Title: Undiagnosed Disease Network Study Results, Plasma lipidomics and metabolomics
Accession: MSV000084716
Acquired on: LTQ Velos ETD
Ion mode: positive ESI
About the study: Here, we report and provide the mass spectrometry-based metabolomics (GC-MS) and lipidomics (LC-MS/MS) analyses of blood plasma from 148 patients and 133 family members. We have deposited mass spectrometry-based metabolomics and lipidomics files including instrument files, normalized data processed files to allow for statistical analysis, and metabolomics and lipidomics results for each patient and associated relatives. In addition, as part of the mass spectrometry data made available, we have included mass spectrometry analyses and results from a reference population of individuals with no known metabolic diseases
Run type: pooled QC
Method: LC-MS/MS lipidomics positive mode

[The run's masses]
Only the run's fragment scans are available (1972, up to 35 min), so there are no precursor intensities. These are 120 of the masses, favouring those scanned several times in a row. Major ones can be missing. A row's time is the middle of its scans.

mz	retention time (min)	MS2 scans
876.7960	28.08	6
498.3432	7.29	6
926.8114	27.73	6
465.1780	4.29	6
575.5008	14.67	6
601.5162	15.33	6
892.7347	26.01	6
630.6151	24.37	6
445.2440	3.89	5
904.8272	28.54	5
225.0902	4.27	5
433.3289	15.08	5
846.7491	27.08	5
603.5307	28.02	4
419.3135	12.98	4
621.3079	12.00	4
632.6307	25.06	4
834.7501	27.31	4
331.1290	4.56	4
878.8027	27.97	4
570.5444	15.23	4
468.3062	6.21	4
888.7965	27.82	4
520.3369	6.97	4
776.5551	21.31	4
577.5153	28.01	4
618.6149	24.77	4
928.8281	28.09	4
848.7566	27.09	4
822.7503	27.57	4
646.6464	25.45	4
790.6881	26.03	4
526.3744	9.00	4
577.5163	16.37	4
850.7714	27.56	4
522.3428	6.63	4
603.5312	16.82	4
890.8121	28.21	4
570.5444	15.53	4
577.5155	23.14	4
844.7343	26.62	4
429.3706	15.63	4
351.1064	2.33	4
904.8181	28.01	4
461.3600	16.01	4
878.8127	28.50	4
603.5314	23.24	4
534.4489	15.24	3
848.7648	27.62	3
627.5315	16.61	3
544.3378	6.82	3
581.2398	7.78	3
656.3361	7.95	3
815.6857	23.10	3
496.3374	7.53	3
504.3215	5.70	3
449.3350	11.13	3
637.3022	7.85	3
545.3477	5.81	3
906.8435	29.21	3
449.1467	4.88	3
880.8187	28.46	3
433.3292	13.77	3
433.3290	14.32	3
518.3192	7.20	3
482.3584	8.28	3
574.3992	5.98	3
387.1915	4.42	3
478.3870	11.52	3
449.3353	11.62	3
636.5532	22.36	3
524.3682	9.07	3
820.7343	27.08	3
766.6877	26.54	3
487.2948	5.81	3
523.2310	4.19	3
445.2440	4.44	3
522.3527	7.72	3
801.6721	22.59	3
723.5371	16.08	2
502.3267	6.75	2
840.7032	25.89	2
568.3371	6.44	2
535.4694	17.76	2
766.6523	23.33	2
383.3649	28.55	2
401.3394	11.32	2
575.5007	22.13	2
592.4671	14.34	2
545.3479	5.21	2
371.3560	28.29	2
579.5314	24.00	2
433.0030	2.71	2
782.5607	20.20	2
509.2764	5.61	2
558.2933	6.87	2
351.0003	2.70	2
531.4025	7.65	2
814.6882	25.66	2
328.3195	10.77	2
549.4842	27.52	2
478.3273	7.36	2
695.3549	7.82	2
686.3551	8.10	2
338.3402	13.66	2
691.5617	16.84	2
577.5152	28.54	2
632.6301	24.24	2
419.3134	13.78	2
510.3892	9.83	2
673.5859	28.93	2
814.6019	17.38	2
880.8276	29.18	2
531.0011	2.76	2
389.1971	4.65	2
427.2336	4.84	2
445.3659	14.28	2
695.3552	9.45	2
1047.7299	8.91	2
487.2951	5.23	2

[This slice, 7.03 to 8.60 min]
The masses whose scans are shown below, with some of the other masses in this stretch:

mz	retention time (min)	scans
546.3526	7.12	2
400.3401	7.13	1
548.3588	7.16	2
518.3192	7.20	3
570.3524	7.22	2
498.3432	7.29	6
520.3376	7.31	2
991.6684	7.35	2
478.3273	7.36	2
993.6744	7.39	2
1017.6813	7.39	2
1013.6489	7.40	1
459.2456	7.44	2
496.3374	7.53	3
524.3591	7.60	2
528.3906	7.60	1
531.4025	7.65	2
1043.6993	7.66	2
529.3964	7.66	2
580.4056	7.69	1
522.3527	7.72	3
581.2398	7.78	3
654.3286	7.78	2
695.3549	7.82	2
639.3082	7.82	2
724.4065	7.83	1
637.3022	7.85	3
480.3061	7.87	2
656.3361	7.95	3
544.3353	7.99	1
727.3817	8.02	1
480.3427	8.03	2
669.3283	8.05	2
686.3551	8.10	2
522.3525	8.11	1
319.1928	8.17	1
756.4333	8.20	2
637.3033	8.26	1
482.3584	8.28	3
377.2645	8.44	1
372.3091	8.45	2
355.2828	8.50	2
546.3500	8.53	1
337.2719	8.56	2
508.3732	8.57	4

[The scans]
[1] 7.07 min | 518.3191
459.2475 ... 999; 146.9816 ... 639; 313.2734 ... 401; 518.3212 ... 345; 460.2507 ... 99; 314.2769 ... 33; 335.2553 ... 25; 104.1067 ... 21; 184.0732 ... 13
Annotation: A weak lead: LPC 16:0, C24H50NO7P, [M+Na]+. Estimated probability 0.64.
Peak assignments:
  518.3212 = C24H50NNaO7P+ precursor
  459.2475 = C21H41NaO7P+ (loss of C3H9N)
  313.2734 = C19H37O3+
  146.9816 = C2H5NaO4P+

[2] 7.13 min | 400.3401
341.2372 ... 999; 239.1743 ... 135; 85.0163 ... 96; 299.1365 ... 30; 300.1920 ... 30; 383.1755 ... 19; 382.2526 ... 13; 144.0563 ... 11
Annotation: The ion is C23H46NO4+. This scan alone may not settle the call. Some main peaks are unassigned, so the spectrum may be mixed.

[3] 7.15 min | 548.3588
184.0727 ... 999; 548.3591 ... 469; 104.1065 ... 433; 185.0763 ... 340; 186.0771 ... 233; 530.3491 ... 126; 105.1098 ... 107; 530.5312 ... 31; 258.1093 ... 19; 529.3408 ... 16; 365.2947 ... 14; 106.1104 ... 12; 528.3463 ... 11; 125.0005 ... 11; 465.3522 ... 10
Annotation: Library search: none. No confident formula. Precursor loses H2O to 530.3491. By mass alone: 104.1065 C5H14NO+. Commonly read as 104.1065 (choline), though other structures fit.

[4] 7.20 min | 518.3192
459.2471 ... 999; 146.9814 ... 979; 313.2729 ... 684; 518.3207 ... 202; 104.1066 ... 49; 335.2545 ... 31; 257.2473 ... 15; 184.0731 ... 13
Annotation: A weak lead: LPC 16:0, C24H50NO7P, [M+Na]+. Estimated probability 0.64.
Peak assignments:
  518.3207 = C24H50NNaO7P+ precursor
  459.2471 = C21H41NaO7P+ (loss of C3H9N)
  313.2729 = C19H37O3+
  146.9814 = C2H5NaO4P+
  104.1066 = C5H14NO+

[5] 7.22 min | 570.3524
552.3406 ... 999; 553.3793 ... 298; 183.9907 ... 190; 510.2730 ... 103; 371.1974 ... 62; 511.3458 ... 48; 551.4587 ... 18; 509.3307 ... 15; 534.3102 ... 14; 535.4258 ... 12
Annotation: The ion is C30H53NO7P+. This scan alone may not settle the call.

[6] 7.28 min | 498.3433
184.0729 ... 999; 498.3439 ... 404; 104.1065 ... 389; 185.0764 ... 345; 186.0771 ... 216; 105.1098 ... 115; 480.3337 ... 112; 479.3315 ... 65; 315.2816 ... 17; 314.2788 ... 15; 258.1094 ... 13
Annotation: Best ion formula, uncertain: C24H51NO7P+. The selected precursor is its M+2 isotope peak. Estimated probability 0.87.

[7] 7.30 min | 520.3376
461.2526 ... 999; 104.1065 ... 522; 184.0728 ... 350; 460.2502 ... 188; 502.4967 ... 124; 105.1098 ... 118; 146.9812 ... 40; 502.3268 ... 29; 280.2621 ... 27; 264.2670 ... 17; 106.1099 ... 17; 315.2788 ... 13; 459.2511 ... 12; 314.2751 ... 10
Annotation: The ion is C26H51NO7P+.

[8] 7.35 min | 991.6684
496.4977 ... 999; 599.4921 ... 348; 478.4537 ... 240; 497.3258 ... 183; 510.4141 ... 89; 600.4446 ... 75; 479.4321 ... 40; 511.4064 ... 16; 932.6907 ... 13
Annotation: The ion is C48H101N2O14P2+. This scan alone may not settle the call. Estimated probability 0.96.
Peak assignments:
  600.4446 = C33H62NO8+
  599.4921 = C32H73O5P2+
  510.4141 = C30H56NO5+
  479.4321 = C26H60N2O3P+

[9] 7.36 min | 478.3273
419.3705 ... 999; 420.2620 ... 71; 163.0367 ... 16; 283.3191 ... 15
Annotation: Best ion formula, uncertain: C24H49NO6P+.

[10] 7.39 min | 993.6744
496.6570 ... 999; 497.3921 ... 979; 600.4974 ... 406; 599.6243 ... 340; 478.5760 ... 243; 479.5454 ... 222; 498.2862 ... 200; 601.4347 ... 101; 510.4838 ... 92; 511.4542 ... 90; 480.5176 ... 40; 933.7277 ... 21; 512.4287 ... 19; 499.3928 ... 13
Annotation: The ion is C48H101N2O14P2+. The selected precursor is its M+2 isotope peak. Estimated probability 0.92.

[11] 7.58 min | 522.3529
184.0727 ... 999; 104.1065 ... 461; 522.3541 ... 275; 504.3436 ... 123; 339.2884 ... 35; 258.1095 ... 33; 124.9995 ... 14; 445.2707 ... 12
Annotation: Fragments are those of a lysophosphatidylcholine. Mass fits LPC 18:1, C26H52NO7P, as [M+H]+.
Peak assignments:
  522.3541 = C26H53NO7P+ precursor
  504.3436 = C26H51NO6P+ (loss of H2O)
  184.0727 = C5H15NO4P+
  104.1065 = C5H14NO+

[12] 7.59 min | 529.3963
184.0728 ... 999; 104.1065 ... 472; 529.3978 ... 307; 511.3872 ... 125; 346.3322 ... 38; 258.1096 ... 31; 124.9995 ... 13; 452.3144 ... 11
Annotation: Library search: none. Candidate ion formulas, none certain: C25H58N2O7P+ 0.27. Precursor loses H2O to 511.3872. By mass alone: 104.1065 C5H14NO+. Commonly read as 104.1065 (choline), though other structures fit.

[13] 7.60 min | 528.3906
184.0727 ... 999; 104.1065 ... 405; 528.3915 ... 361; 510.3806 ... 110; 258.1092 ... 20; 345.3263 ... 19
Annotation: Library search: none. No confident formula. Precursor loses H2O to 510.3806. By mass alone: 104.1065 C5H14NO+. Commonly read as 104.1065 (choline), though other structures fit.

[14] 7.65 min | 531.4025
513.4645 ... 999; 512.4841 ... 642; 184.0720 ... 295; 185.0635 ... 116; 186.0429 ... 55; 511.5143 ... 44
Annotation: Best ion formula, uncertain: C33H55O5+. This scan alone may not settle the call. Some main peaks are unassigned, so the spectrum may be mixed.

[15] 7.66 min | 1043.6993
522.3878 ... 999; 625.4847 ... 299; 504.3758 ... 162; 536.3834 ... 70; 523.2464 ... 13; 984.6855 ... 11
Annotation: Comes out with scan 11, and the two masses fit one molecule, C26H52NO7P, as [M+H]+ there and [2M+H]+ here. That would make the ion C52H105N2O14P2+.

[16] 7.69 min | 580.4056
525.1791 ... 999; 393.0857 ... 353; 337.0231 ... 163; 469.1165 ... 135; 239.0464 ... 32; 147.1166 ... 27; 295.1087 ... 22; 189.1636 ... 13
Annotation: Best ion formula, uncertain: C28H59N3O7P+. This scan alone may not settle the call. Some main peaks are unassigned, so the spectrum may be mixed.

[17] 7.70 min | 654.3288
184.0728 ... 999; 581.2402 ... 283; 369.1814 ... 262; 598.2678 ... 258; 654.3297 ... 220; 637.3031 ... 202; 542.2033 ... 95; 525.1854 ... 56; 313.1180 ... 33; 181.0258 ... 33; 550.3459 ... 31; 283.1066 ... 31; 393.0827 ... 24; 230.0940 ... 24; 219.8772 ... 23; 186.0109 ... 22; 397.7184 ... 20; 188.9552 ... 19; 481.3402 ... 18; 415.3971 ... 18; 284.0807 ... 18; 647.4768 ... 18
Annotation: Best ion formula, uncertain: C33H54NO8P2+. Estimated probability 0.62.
Peak assignments:
  654.3297 = C33H54NO8P2+ precursor
  637.3031 = C33H51O8P2+ (loss of NH3)
  598.2678 = C29H46NO8P2+ (loss of C4H8)
  581.2402 = C29H43O8P2+ (loss of C4H11N)
  542.2033 = C25H38NO8P2+
  369.1814 = C19H30O5P+
  184.0728 = C5H15NO4P+

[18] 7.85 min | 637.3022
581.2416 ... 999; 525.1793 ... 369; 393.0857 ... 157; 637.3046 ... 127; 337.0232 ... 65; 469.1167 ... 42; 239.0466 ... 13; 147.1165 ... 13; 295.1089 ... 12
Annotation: Best ion formula, uncertain: C33H51O8P2+. Another ion of the same compound would help confirm this. Estimated probability 0.64.
Peak assignments:
  637.3046 = C33H51O8P2+ precursor
  581.2416 = C29H43O8P2+ (loss of C4H8)
  525.1793 = C25H35O8P2+
  469.1167 = C21H27O8P2+
  393.0857 = C15H23O8P2+
  337.0232 = C11H15O8P2+

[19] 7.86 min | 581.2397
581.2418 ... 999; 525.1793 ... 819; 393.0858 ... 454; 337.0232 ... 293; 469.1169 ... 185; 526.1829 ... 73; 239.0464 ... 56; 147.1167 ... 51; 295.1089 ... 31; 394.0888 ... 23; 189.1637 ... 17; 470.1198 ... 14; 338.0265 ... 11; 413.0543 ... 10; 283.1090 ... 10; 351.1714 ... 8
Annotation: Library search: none. No confident formula. Precursor loses C4H8 to 525.1793. By mass alone: 147.1167 C11H15+.

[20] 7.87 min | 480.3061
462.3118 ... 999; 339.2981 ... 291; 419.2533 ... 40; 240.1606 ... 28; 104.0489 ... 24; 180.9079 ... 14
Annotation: The ion is C23H47NO7P+. This scan alone may not settle the call. Some main peaks are unassigned, so the spectrum may be mixed.

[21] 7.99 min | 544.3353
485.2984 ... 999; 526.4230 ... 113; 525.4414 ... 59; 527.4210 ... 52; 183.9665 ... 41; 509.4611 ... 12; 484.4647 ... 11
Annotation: C26H52NNaO7P+; most likely C26H52NO7P as [M+Na]+. No structure assigned. Estimated probability 0.88. Likely class: Glycerophospholipids. This scan alone may not settle the call.
Peak assignments:
  485.2984 = C24H47NaO6P+ (loss of C2H5NO)

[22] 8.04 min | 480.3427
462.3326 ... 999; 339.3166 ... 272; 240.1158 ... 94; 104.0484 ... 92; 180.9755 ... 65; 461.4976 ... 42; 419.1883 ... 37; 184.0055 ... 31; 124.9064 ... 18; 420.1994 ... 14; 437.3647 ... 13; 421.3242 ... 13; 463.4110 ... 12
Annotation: Best ion formula, uncertain: C24H51NO6P+. Estimated probability 0.75.
Peak assignments:
  462.3326 = C24H49NO5P+ (loss of H2O)
  104.0484 = C7H6N+

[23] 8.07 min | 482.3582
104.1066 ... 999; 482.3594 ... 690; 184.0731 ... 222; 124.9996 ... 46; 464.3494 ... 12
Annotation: Likely the lipid LPC O-16:0 (C24H52NO6P, [M+H]+). Estimated probability 0.84.
Peak assignments:
  482.3594 = C24H53NO6P+ precursor
  184.0731 = C5H15NO4P+
  124.9996 = C2H6O4P+
  104.1066 = C5H14NO+

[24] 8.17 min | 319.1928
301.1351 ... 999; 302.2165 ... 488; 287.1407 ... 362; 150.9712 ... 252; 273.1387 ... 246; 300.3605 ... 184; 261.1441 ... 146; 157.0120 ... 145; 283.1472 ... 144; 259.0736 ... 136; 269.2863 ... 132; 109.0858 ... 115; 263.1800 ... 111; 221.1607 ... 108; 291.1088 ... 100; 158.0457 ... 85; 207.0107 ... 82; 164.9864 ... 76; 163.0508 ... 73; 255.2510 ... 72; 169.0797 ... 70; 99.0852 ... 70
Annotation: Best ion formula, uncertain: C15H28NO6+. The selected precursor is its M+1 isotope peak.

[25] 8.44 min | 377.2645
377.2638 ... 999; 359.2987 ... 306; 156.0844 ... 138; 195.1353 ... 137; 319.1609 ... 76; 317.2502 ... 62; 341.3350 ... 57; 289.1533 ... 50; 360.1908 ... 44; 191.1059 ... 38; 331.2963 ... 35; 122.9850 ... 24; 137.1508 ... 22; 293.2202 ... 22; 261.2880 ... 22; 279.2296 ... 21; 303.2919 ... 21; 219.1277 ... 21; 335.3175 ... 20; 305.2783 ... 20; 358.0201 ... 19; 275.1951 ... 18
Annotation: Best ion formula, uncertain: C21H38NaO4+. Another ion of the same compound would help confirm this.

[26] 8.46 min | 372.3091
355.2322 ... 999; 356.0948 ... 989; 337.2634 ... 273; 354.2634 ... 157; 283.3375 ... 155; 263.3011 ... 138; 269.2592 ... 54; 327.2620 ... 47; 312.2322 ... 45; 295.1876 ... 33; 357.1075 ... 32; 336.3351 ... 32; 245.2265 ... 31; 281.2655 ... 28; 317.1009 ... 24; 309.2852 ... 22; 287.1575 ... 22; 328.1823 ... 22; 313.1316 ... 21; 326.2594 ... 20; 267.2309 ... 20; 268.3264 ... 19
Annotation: Best ion formula, uncertain: C21H42NO4+. Some main peaks are unassigned, so the spectrum may be mixed.

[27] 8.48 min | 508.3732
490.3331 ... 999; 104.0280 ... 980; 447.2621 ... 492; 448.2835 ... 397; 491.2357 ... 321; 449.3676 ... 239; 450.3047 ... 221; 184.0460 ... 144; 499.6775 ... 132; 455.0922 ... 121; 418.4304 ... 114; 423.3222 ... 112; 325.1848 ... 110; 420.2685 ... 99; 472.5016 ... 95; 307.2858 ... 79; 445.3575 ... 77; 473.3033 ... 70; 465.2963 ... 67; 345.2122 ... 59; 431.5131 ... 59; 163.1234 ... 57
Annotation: Best ion formula, uncertain: C26H55NO6P+. Some main peaks are unassigned, so the spectrum may be mixed.

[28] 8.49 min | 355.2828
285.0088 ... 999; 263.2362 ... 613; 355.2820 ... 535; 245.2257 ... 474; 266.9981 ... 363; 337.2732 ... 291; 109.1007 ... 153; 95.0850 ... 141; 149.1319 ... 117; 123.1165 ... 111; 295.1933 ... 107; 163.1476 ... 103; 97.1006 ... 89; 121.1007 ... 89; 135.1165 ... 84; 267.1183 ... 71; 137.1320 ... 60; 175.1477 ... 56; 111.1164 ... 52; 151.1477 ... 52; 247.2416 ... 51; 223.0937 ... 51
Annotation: The ion is C21H39O4+. Estimated probability 0.97.
Peak assignments:
  355.2820 = C21H39O4+ precursor
  337.2732 = C21H37O3+ (loss of H2O)
  263.2362 = C18H31O+ (loss of C3H8O3)
  247.2416 = C18H31+
  245.2257 = C18H29+
  175.1477 = C13H19+
  163.1476 = C12H19+
  151.1477 = C11H19+
  149.1319 = C11H17+
  137.1320 = C10H17+
  135.1165 = C10H15+
  123.1165 = C9H15+
  121.1007 = C9H13+
  111.1164 = C8H15+
  109.1007 = C8H13+
  97.1006 = C7H13+
  95.0850 = C7H11+

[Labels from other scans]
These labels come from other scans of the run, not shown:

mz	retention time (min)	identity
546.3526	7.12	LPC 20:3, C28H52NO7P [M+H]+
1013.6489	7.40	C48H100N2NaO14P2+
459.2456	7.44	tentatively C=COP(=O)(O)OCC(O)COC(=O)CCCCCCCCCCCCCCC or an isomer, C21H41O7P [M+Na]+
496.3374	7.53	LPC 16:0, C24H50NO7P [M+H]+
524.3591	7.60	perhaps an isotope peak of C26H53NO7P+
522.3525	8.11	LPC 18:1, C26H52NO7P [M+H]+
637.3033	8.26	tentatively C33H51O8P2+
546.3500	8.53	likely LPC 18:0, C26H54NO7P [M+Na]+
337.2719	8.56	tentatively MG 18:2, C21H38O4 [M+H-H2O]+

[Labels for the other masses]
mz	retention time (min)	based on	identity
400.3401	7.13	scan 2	probably C23H46NO4+ (the spectrum may be mixed)
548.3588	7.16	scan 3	unknown
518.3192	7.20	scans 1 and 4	tentatively LPC 16:0, C24H50NO7P [M+Na]+
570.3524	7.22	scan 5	probably C30H53NO7P+
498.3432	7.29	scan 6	perhaps an isotope peak of C24H51NO7P+
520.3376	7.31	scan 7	probably C26H51NO7P+
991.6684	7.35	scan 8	probably C48H101N2O14P2+
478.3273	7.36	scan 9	tentatively C24H49NO6P+
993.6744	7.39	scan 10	perhaps an isotope peak of C48H101N2O14P2+
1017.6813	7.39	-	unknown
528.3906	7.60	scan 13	unknown
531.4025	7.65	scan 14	tentatively C33H55O5+ (the spectrum may be mixed)
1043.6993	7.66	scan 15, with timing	probably [2M+H]+ of the molecule that gives 522.3527 (LPC 18:1)
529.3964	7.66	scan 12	unknown
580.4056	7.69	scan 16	tentatively C28H59N3O7P+ (the spectrum may be mixed)
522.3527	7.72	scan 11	LPC 18:1, C26H52NO7P [M+H]+
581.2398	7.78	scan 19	unknown
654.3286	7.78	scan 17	tentatively C33H54NO8P2+
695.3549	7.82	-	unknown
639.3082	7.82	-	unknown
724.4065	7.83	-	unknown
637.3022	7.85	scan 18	tentatively C33H51O8P2+
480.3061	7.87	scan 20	probably C23H47NO7P+ (the spectrum may be mixed)
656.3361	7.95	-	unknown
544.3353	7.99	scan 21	probably C26H52NO7P [M+Na]+
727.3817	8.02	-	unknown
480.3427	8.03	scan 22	tentatively C24H51NO6P+
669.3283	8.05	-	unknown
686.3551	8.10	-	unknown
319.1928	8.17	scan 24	perhaps an isotope peak of C15H28NO6+
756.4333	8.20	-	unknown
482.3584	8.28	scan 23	likely LPC O-16:0, C24H52NO6P [M+H]+
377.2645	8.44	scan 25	tentatively C21H38NaO4+
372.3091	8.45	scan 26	tentatively C21H42NO4+ (the spectrum may be mixed)
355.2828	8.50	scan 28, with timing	probably [M+H]+ of the molecule that gives 337.2719 (tentatively MG 18:2)
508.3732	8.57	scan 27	tentatively C26H55NO6P+ (the spectrum may be mixed)

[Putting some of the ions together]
- At 7.72 min, 2 masses probably come from one molecule, LPC 18:1 (C26H52NO7P): 522.3527 [M+H]+ and 1043.6993 [2M+H]+.
- At 8.56 min, 2 masses probably come from one molecule, tentatively MG 18:2 (C21H38O4): 337.2719 [M+H-H2O]+ and 355.2828 [M+H]+.